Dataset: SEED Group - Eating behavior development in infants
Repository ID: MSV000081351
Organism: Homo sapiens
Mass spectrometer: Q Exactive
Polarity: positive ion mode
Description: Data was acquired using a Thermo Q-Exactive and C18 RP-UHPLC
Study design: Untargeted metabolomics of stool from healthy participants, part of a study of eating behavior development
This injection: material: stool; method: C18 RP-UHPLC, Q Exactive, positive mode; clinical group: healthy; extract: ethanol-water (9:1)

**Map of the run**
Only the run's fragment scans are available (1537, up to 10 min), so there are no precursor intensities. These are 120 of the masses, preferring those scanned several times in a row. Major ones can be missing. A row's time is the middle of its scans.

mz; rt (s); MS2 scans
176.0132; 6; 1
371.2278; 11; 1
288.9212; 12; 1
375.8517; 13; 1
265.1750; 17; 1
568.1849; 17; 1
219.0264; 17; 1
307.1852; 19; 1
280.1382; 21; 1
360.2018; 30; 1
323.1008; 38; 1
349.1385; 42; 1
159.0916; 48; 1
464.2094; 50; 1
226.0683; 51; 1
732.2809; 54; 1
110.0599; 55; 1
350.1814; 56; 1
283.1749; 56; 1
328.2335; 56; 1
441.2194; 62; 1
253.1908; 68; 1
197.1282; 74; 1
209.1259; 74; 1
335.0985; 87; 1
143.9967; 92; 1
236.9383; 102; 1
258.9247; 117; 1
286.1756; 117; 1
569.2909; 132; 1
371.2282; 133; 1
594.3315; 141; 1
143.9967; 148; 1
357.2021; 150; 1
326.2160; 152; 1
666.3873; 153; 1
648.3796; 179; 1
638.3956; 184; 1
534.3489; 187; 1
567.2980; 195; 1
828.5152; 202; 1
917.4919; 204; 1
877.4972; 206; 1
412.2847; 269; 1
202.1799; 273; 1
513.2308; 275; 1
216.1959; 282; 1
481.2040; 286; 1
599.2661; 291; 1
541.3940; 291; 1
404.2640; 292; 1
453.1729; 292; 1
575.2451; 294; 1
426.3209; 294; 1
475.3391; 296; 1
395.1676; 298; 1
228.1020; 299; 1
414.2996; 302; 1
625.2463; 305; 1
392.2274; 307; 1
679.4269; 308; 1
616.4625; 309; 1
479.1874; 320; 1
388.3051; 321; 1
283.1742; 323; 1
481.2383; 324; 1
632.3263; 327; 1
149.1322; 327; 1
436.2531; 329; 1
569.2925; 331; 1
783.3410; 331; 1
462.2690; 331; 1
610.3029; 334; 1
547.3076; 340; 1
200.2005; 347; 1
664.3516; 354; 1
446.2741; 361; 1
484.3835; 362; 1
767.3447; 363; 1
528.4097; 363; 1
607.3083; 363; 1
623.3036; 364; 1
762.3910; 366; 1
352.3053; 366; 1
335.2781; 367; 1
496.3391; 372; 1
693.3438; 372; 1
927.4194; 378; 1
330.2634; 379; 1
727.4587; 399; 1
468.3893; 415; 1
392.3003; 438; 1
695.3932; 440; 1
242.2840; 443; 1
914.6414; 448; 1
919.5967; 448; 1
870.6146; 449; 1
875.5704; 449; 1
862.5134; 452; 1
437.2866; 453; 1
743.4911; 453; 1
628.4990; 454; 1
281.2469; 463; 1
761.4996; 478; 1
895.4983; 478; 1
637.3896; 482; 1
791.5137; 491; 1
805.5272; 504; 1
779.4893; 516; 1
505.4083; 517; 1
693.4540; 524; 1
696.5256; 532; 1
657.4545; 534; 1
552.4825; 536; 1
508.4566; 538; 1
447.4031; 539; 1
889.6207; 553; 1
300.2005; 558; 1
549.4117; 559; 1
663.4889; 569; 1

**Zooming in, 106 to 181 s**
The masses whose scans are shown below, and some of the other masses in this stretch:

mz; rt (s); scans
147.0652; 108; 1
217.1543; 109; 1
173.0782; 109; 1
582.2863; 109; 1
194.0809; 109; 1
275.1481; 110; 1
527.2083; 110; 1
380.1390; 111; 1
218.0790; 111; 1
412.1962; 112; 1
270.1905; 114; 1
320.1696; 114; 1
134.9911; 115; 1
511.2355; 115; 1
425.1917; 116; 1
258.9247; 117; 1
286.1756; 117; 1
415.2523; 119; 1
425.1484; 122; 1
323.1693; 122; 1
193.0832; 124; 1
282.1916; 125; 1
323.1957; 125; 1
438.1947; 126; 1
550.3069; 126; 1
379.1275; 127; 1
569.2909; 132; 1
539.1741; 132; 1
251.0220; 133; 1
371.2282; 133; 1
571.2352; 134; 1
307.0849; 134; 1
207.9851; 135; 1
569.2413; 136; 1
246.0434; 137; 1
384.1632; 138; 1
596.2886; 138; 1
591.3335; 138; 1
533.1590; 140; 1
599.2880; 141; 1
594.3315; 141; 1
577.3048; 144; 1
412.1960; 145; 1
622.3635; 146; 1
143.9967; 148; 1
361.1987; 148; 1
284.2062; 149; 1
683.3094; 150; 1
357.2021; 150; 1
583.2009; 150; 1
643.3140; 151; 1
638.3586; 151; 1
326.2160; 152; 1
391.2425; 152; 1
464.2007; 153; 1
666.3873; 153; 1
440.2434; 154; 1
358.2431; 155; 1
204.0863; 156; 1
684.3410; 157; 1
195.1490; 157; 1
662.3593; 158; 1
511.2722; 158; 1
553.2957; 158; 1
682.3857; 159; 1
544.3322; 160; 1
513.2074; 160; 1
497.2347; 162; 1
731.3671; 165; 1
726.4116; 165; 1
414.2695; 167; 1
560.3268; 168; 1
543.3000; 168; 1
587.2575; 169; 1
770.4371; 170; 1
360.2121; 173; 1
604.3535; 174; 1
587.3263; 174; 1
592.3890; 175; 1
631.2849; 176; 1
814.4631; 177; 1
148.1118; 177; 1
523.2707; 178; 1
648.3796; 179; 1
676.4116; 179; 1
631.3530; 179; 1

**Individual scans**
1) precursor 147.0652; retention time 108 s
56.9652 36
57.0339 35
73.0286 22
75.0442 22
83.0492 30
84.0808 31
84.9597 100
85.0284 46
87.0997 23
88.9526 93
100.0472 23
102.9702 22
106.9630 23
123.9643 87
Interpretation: Neutral losses: CH2O2 + H2O to 83.0492. Low-mass fragments fit 85.0284 C4H5O2+, 84.0808 C5H10N+, 83.0492 C5H7O+, 73.0286 C3H5O2+, 57.0339 C3H5O+. Possible markers: 84.0808 (lysine or pipecolate immonium). No formula scored well. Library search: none.

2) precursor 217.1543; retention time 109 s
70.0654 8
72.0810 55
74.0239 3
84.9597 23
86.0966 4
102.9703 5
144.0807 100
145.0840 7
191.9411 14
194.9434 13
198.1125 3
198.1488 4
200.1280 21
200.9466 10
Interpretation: Neutral losses: NH3 to 200.1280. Composition C10H21N2O3+; not identified further. This scan alone may not settle the call.

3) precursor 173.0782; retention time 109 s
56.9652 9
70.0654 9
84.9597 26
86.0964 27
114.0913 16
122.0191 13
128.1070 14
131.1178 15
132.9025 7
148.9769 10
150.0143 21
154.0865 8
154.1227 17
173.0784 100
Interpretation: Low-mass fragments fit 70.0654 C4H8N+. Possible markers: 70.0654 (proline immonium). No formula scored well. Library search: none.

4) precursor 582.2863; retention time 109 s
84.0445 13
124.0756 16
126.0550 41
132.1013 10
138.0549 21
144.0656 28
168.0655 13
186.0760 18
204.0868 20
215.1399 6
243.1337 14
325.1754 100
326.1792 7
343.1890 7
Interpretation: Low-mass fragments fit 144.0656 C6H10NO3+, 138.0549 C7H8NO2+, 126.0550 C6H8NO2+, 124.0756 C7H10NO+, 84.0445 C4H6NO+. Candidate ion formulas, none certain: C24H44N3O13+ 0.11. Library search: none.

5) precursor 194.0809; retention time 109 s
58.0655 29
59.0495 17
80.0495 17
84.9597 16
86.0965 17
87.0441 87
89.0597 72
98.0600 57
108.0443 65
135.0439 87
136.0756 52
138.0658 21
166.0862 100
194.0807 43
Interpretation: Fragment formulas: 166.0862 C9H12NO2+, 135.0439 C8H7O2+, 87.0441 C4H7O2+. Composition C10H12NO3+; not identified further. Confidence 0.99.

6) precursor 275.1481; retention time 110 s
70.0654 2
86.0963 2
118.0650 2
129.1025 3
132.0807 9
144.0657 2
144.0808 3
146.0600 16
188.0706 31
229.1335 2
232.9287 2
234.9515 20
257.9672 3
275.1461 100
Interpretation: Low-mass fragments fit 132.0807 C9H10N+, 129.1025 C6H13N2O+, 118.0650 C8H8N+, 86.0963 C5H12N+, 70.0654 C4H8N+. No formula scored well. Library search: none.

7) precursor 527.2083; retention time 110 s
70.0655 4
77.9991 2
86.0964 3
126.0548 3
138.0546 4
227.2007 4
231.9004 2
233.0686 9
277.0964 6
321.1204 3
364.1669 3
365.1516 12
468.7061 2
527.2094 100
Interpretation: Best ion formula, uncertain: C20H35N2O14+. This scan alone may not settle the call. Confidence 0.73.
Ranked candidates for C20H34N2O14 [M+H]+: 0.18 CC(=O)NC1C(OC2C(CO)OC(C=O)C2O)OC(CO)C(OC2OC(CO)C(O)C(O)C2N)C1O | 0.11 CC(=O)NC1C(OC2C(CO)OC(OC3C(CO)OC(C=O)C3O)C(N)C2O)OC(CO)C(O)C1O | 0.71 something else

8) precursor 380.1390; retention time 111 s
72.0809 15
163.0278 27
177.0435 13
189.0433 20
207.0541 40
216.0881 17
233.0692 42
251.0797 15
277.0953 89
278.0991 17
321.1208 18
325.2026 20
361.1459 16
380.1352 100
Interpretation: Low-mass fragments fit 72.0809 C4H10N+. No formula scored well. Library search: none.

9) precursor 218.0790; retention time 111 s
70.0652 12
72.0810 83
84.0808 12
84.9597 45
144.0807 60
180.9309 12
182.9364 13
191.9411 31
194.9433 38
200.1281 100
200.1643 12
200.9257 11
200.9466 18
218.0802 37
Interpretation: Low-mass fragments fit 84.0808 C5H10N+, 72.0810 C4H10N+, 70.0652 C4H8N+. No formula scored well. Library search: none.

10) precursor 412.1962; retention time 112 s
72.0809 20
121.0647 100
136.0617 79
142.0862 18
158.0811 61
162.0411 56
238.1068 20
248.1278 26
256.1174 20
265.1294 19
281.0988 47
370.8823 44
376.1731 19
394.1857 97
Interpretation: Neutral losses: H2O to 394.1857. Assigned product ions: 394.1857 C20H28NO7+, 158.0811 C7H12NO3+, 121.0647 C8H9O+. C20H30NO8+; most likely C20H29NO8 as [M+H]+. No structure assigned. Confidence 0.88.

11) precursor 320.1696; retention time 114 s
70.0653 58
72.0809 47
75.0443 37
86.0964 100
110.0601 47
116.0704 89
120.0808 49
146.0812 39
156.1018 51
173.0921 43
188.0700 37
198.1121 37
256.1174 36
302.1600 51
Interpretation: Neutral losses: H2O to 302.1600. Assigned product ions: 156.1018 C8H14NO2+, 116.0704 C5H10NO2+, 86.0964 C5H12N+, 70.0653 C4H8N+. Best ion formula, uncertain: C14H26NO7+. Confidence 0.90.

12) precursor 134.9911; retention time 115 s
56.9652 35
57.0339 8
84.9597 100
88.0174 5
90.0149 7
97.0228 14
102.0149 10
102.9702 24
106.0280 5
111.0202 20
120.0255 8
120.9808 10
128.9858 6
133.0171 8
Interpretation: Reads as inorganic or metal-containing ion. This scan alone may not settle the call. Confidence 0.78.

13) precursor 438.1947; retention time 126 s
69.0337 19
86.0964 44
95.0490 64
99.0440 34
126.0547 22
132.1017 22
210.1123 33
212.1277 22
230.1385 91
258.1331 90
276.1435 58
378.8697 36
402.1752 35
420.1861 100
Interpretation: Assigned ions: 420.1861 C18H30NO10+, 276.1435 C12H22NO6+, 258.1331 C12H20NO5+, 230.1385 C11H20NO4+, 95.0490 C6H7O+, 86.0964 C5H12N+. Composition C18H32NO11+; not identified further. Confidence 0.99.

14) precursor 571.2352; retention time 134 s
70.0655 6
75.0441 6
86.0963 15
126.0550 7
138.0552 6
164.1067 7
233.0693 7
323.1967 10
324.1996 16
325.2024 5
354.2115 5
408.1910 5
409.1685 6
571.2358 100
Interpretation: Low-mass fragments fit 138.0552 C7H8NO2+, 126.0550 C6H8NO2+, 86.0963 C5H12N+, 75.0441 C3H7O2+, 70.0655 C4H8N+. Possible markers: 86.0963 (leucine or isoleucine immonium), 70.0655 (proline immonium). No formula scored well. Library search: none.

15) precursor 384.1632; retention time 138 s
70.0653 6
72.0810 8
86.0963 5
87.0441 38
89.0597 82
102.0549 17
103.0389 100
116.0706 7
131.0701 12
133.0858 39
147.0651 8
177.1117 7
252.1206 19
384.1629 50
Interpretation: Neutral losses: C5H8O4 to 252.1206. Low-mass fragments fit 131.0701 C6H11O3+, 103.0389 C4H7O3+, 102.0549 C4H8NO2+, 89.0597 C4H9O2+, 87.0441 C4H7O2+. Possible markers: 89.0597 (polyethylene glycol unit). Candidate ion formulas, none certain: C18H26NO8+ 0.14. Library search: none.

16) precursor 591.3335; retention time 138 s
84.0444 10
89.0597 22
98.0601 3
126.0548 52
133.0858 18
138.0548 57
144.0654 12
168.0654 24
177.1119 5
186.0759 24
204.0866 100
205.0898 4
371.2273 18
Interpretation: Assigned product ions: 204.0866 C8H14NO5+, 186.0759 C8H12NO4+, 138.0548 C7H8NO2+, 126.0548 C6H8NO2+. C24H51N2O14+; most likely C24H47NO14 as [M+NH4]+. No structure assigned. Confidence 0.91. Class: Organooxygen compounds.
Ranked candidates for C24H47NO14 [M+NH4]+: 0.16 CC(=O)NC1C(OCCOCCOCCOCCOCCOCCOCCOCCO)OC(CO)C(O)C1O (in silico) | 0.84 something else

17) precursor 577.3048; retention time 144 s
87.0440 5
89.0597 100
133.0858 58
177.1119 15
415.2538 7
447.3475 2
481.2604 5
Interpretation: Assigned product ions: 415.2538 C18H39O10+, 177.1119 C8H17O4+, 89.0597 C4H9O2+, 87.0440 C4H7O2+. C24H49O15+; most likely C24H48O15 as [M+H]+. No structure assigned. Confidence 0.90. Class: Organooxygen compounds.
Ranked candidates for C24H48O15 [M+H]+: 0.22 OCCOCCOCCOCCOCCOCCOCCOCCOCCOC1OC(CO)C(O)C(O)C1O (in silico) | 0.78 something else

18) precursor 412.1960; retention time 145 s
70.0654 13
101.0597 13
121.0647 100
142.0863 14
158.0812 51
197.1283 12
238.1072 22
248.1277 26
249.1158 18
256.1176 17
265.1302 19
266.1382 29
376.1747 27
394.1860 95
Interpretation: Peaks explained: 394.1860 C20H28NO7+, 158.0812 C7H12NO3+, 121.0647 C8H9O+. C20H30NO8+; most likely C20H29NO8 as [M+H]+. No structure assigned. Confidence 0.90.

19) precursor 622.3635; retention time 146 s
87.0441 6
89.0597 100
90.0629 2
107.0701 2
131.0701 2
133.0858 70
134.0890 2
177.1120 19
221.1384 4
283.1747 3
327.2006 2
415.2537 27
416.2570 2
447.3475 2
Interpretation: Peaks explained: 415.2537 C18H39O10+, 177.1120 C8H17O4+, 89.0597 C4H9O2+, 87.0441 C4H7O2+. C26H56NO15+; most likely C26H52O15 as [M+NH4]+. No structure assigned. Confidence 0.73. Class: Organooxygen compounds.
Ranked candidates for C26H52O15 [M+NH4]+: 0.10 CC1OC(OCCOCCOCCOCCOCCOCCOCCOCCOCCOCCO)C(O)C(O)C1O (in silico) | 0.03 OCCOCCOCCOCCOCCOCCOCCOCCOCCOCCOC1CC(O)C(O)C(CO)O1 (in silico) | 0.87 something else

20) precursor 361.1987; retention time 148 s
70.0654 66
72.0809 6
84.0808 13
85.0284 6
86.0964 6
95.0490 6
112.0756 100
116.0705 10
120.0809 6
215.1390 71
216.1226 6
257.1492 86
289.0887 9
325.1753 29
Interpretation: Low-mass fragments fit 116.0705 C5H10NO2+, 112.0756 C6H10NO+, 86.0964 C5H12N+, 84.0808 C5H10N+, 70.0654 C4H8N+. Possible markers: 70.0654 (proline immonium). No formula scored well. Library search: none.

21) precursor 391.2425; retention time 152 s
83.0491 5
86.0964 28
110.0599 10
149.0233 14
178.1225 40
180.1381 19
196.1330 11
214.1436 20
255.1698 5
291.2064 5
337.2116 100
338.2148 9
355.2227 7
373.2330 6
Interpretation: Peaks explained: 337.2116 C18H29N2O4+, 178.1225 C11H16NO+. C18H35N2O7+; most likely C18H34N2O7 as [M+H]+. No structure assigned. Confidence 0.94. Class: Carboxylic acids and derivatives.

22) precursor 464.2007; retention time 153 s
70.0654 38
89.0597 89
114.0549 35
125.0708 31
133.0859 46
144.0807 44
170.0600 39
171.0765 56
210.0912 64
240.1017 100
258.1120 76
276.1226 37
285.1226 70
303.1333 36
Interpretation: Peaks explained: 240.1017 C15H14NO2+, 89.0597 C4H9O2+. C22H30N3O8+; most likely C22H29N3O8 as [M+H]+. No structure assigned. Confidence 0.86.
Ranked candidates for C22H29N3O8 [M+H]+: 0.08 O=C(CNC(Cc1c[nH]c2ccccc12)C(=O)N1CCCC1C(=O)O)C(O)C(O)C(O)CO (in silico) | 0.03 NC(Cc1cn(C2OC(CO)C(O)C(O)C2O)c2ccccc12)C(=O)N1CCCC1C(=O)O (in silico) | 0.89 something else

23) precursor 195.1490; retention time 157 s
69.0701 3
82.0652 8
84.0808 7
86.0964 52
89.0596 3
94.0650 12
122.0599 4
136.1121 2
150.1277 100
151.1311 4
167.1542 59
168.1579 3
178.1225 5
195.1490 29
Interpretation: Fragments: 167.1542 C10H19N2+, 150.1277 C10H16N+, 94.0650 C6H8N+, 86.0964 C5H12N+, 84.0808 C5H10N+, 82.0652 C5H8N+. Composition C11H19N2O+; not identified further. Confidence 0.97.

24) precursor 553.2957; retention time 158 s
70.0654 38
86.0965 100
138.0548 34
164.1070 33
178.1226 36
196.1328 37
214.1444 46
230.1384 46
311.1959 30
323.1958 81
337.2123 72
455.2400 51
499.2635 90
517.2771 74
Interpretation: Neutral losses: 3 H2O to 499.2635. Low-mass fragments fit 164.1070 C10H14NO+, 138.0548 C7H8NO2+, 86.0965 C5H12N+, 70.0654 C4H8N+. Possible markers: 86.0965 (leucine or isoleucine immonium), 70.0654 (proline immonium). No formula scored well. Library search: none.

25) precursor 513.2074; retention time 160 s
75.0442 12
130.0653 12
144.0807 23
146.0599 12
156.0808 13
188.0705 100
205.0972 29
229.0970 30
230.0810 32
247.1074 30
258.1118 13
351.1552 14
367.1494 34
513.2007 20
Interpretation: Neutral losses: C6H10O4 to 367.1494, C6H10O5 to 351.1552. Low-mass fragments fit 156.0808 C11H10N+, 144.0807 C10H10N+, 130.0653 C9H8N+, 75.0442 C3H7O2+. Candidate ion formulas, none certain: C23H33N2O11+ 0.56. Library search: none.

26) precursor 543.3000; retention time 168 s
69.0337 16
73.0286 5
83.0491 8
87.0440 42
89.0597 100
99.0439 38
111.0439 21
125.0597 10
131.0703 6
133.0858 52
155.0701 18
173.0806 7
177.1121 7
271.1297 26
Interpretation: Composition C24H47O13+; not identified further. Confidence 0.97.

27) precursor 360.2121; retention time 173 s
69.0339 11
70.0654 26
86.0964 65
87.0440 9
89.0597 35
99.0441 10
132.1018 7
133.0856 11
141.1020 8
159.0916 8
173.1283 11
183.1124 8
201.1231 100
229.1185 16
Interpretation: Fragment formulas: 229.1185 C10H17N2O4+, 201.1231 C9H17N2O3+, 89.0597 C4H9O2+, 86.0964 C5H12N+, 70.0654 C4H8N+, 69.0339 C4H5O+. C16H30N3O6+; most likely C16H29N3O6 as [M+H]+. No structure assigned. Confidence 0.92.

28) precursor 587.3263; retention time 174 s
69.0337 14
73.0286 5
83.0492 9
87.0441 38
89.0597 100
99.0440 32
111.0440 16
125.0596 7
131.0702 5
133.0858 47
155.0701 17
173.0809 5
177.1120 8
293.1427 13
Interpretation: Fragments: 155.0701 C8H11O3+, 111.0440 C6H7O2+, 99.0440 C5H7O2+, 89.0597 C4H9O2+, 87.0441 C4H7O2+, 69.0337 C4H5O+. Composition C26H51O14+; not identified further. Confidence 0.97.

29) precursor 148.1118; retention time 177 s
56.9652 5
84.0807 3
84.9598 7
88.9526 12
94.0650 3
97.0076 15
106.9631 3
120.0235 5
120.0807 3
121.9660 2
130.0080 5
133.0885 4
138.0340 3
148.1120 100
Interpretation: Neutral losses: C2H4 to 120.0807. Fragments: 120.0807 C8H10N+, 94.0650 C6H8N+, 84.0807 C5H10N+. Best ion formula, uncertain: C10H14N+.

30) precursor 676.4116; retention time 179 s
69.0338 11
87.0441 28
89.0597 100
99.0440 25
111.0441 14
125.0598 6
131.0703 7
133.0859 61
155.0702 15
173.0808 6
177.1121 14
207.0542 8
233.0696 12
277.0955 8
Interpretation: Fragments: 89.0597 C4H9O2+, 87.0441 C4H7O2+. Best ion formula, uncertain: C30H62NO15+. Confidence 0.59.
Ranked candidates for C30H58O15 [M+NH4]+: 0.12 CCOCCOCCOCCOCCOCCOC1COC2C(OCCOCCOCCOCCOCCOCCO)COC12 (in silico) | 0.88 something else

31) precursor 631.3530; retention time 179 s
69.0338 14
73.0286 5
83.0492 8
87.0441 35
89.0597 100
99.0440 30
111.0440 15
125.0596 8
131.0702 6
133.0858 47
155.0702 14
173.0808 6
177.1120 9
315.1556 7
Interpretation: Fragment formulas: 111.0440 C6H7O2+, 99.0440 C5H7O2+, 89.0597 C4H9O2+, 87.0441 C4H7O2+. Composition C28H55O15+; not identified further. Confidence 0.93.

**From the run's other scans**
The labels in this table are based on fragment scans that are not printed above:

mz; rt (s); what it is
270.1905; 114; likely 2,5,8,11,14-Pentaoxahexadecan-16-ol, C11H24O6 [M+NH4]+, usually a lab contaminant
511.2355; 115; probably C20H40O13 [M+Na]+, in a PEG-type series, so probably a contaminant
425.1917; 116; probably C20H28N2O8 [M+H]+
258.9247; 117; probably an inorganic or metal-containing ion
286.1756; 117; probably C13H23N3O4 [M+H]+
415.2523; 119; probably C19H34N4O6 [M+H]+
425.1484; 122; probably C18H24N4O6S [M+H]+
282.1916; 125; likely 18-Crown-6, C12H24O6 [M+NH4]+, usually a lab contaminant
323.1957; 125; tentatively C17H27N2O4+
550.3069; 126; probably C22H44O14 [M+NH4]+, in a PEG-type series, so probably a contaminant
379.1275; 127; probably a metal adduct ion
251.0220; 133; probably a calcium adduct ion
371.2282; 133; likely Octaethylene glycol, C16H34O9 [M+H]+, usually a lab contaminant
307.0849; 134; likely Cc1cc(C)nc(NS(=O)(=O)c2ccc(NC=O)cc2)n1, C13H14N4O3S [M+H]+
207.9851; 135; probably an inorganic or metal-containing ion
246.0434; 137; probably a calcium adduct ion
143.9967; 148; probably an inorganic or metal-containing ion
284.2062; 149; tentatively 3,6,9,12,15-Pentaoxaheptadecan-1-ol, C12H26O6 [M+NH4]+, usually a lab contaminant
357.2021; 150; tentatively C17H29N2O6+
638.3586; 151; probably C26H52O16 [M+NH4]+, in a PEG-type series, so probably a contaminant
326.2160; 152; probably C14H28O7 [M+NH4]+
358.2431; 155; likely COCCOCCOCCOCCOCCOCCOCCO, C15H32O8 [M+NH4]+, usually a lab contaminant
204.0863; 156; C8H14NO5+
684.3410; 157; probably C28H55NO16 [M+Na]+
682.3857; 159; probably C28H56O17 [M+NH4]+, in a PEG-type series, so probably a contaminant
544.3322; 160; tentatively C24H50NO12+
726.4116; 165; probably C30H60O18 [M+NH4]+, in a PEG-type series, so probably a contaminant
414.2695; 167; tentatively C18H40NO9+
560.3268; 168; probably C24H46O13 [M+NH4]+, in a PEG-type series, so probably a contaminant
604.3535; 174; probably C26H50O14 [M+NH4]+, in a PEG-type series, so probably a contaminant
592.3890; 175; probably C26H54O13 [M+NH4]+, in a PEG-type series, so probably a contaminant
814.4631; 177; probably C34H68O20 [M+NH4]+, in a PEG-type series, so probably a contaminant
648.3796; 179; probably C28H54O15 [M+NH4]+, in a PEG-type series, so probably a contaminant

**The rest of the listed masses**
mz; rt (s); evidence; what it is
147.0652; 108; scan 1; not assigned
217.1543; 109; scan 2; probably C10H21N2O3+
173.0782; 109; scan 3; not assigned
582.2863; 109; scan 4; not assigned
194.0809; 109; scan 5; C10H12NO3+
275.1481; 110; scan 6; not assigned
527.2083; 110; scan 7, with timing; tentatively C20H35N2O14+, though it may just be [M+K]+ of the molecule that gives 511.2355 (C20H40O13)
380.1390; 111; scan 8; not assigned
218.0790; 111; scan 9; not assigned
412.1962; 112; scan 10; probably C20H29NO8 [M+H]+
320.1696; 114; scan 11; tentatively C14H26NO7+
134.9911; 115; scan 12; probably an inorganic or metal-containing ion
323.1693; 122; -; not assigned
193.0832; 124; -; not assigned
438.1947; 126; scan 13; C18H32NO11+
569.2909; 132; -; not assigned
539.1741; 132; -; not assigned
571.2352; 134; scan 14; not assigned
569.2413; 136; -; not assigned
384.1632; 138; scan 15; not assigned
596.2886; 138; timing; probably [M+Na]+ of the molecule that gives 591.3335 (C24H47NO14)
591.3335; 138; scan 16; probably C24H47NO14 [M+NH4]+
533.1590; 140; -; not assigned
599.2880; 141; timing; probably [M+Na]+ of the molecule that gives 577.3048 (C24H48O15)
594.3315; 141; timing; probably [M+NH4]+ of the molecule that gives 577.3048 (C24H48O15)
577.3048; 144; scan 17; probably C24H48O15 [M+H]+
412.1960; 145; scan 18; probably C20H29NO8 [M+H]+
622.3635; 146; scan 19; probably C26H52O15 [M+NH4]+
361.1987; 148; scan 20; not assigned
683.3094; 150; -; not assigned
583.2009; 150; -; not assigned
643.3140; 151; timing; probably [M+Na]+ of the molecule that gives 638.3586 (C26H52O16), in a PEG-type series, so probably a contaminant
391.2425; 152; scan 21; probably C18H34N2O7 [M+H]+
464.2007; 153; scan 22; probably C22H29N3O8 [M+H]+
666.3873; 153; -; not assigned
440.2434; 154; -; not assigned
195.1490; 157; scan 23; C11H19N2O+
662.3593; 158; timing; probably [M+H]+ of the molecule that gives 684.3410 (C28H55NO16)
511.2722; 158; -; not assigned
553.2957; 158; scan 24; not assigned
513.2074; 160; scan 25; not assigned
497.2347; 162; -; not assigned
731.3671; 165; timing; probably [M+Na]+ of the molecule that gives 726.4116 (C30H60O18), in a PEG-type series, so probably a contaminant
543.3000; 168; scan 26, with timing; probably [M+H]+ of the molecule that gives 560.3268 (C24H46O13), in a PEG-type series, so probably a contaminant
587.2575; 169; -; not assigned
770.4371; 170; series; likely a PEG-type polymer or detergent, in a series 44.026 Da apart in neutral mass
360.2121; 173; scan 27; probably C16H29N3O6 [M+H]+
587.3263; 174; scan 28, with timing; probably [M+H]+ of the molecule that gives 604.3535 (C26H50O14), in a PEG-type series, so probably a contaminant
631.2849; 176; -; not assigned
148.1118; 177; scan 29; tentatively C10H14N+
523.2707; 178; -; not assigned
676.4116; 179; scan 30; tentatively C30H62NO15+
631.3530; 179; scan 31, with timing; probably [M+H]+ of the molecule that gives 648.3796 (C28H54O15), in a PEG-type series, so probably a contaminant

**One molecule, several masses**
- At 138 s, 2 masses probably come from one molecule, C24H47NO14: 591.3335 [M+NH4]+ and 596.2886 [M+Na]+.
- At 144 s, 3 masses probably come from one molecule, C24H48O15: 577.3048 [M+H]+, 599.2880 [M+Na]+ and 594.3315 [M+NH4]+.
- At 151 s, 2 masses probably come from one molecule, C26H52O16, in a PEG-type series, so probably a contaminant: 638.3586 [M+NH4]+ and 643.3140 [M+Na]+.
- At 157 s, 2 masses probably come from one molecule, C28H55NO16: 684.3410 [M+Na]+ and 662.3593 [M+H]+.
- At 165 s, 2 masses probably come from one molecule, C30H60O18, in a PEG-type series, so probably a contaminant: 726.4116 [M+NH4]+ and 731.3671 [M+Na]+.
- At 168 s, 2 masses probably come from one molecule, C24H46O13, in a PEG-type series, so probably a contaminant: 560.3268 [M+NH4]+ and 543.3000 [M+H]+.
- At 174 s, 2 masses probably come from one molecule, C26H50O14, in a PEG-type series, so probably a contaminant: 604.3535 [M+NH4]+ and 587.3263 [M+H]+.
- At 179 s, 2 masses probably come from one molecule, C28H54O15, in a PEG-type series, so probably a contaminant: 648.3796 [M+NH4]+ and 631.3530 [M+H]+.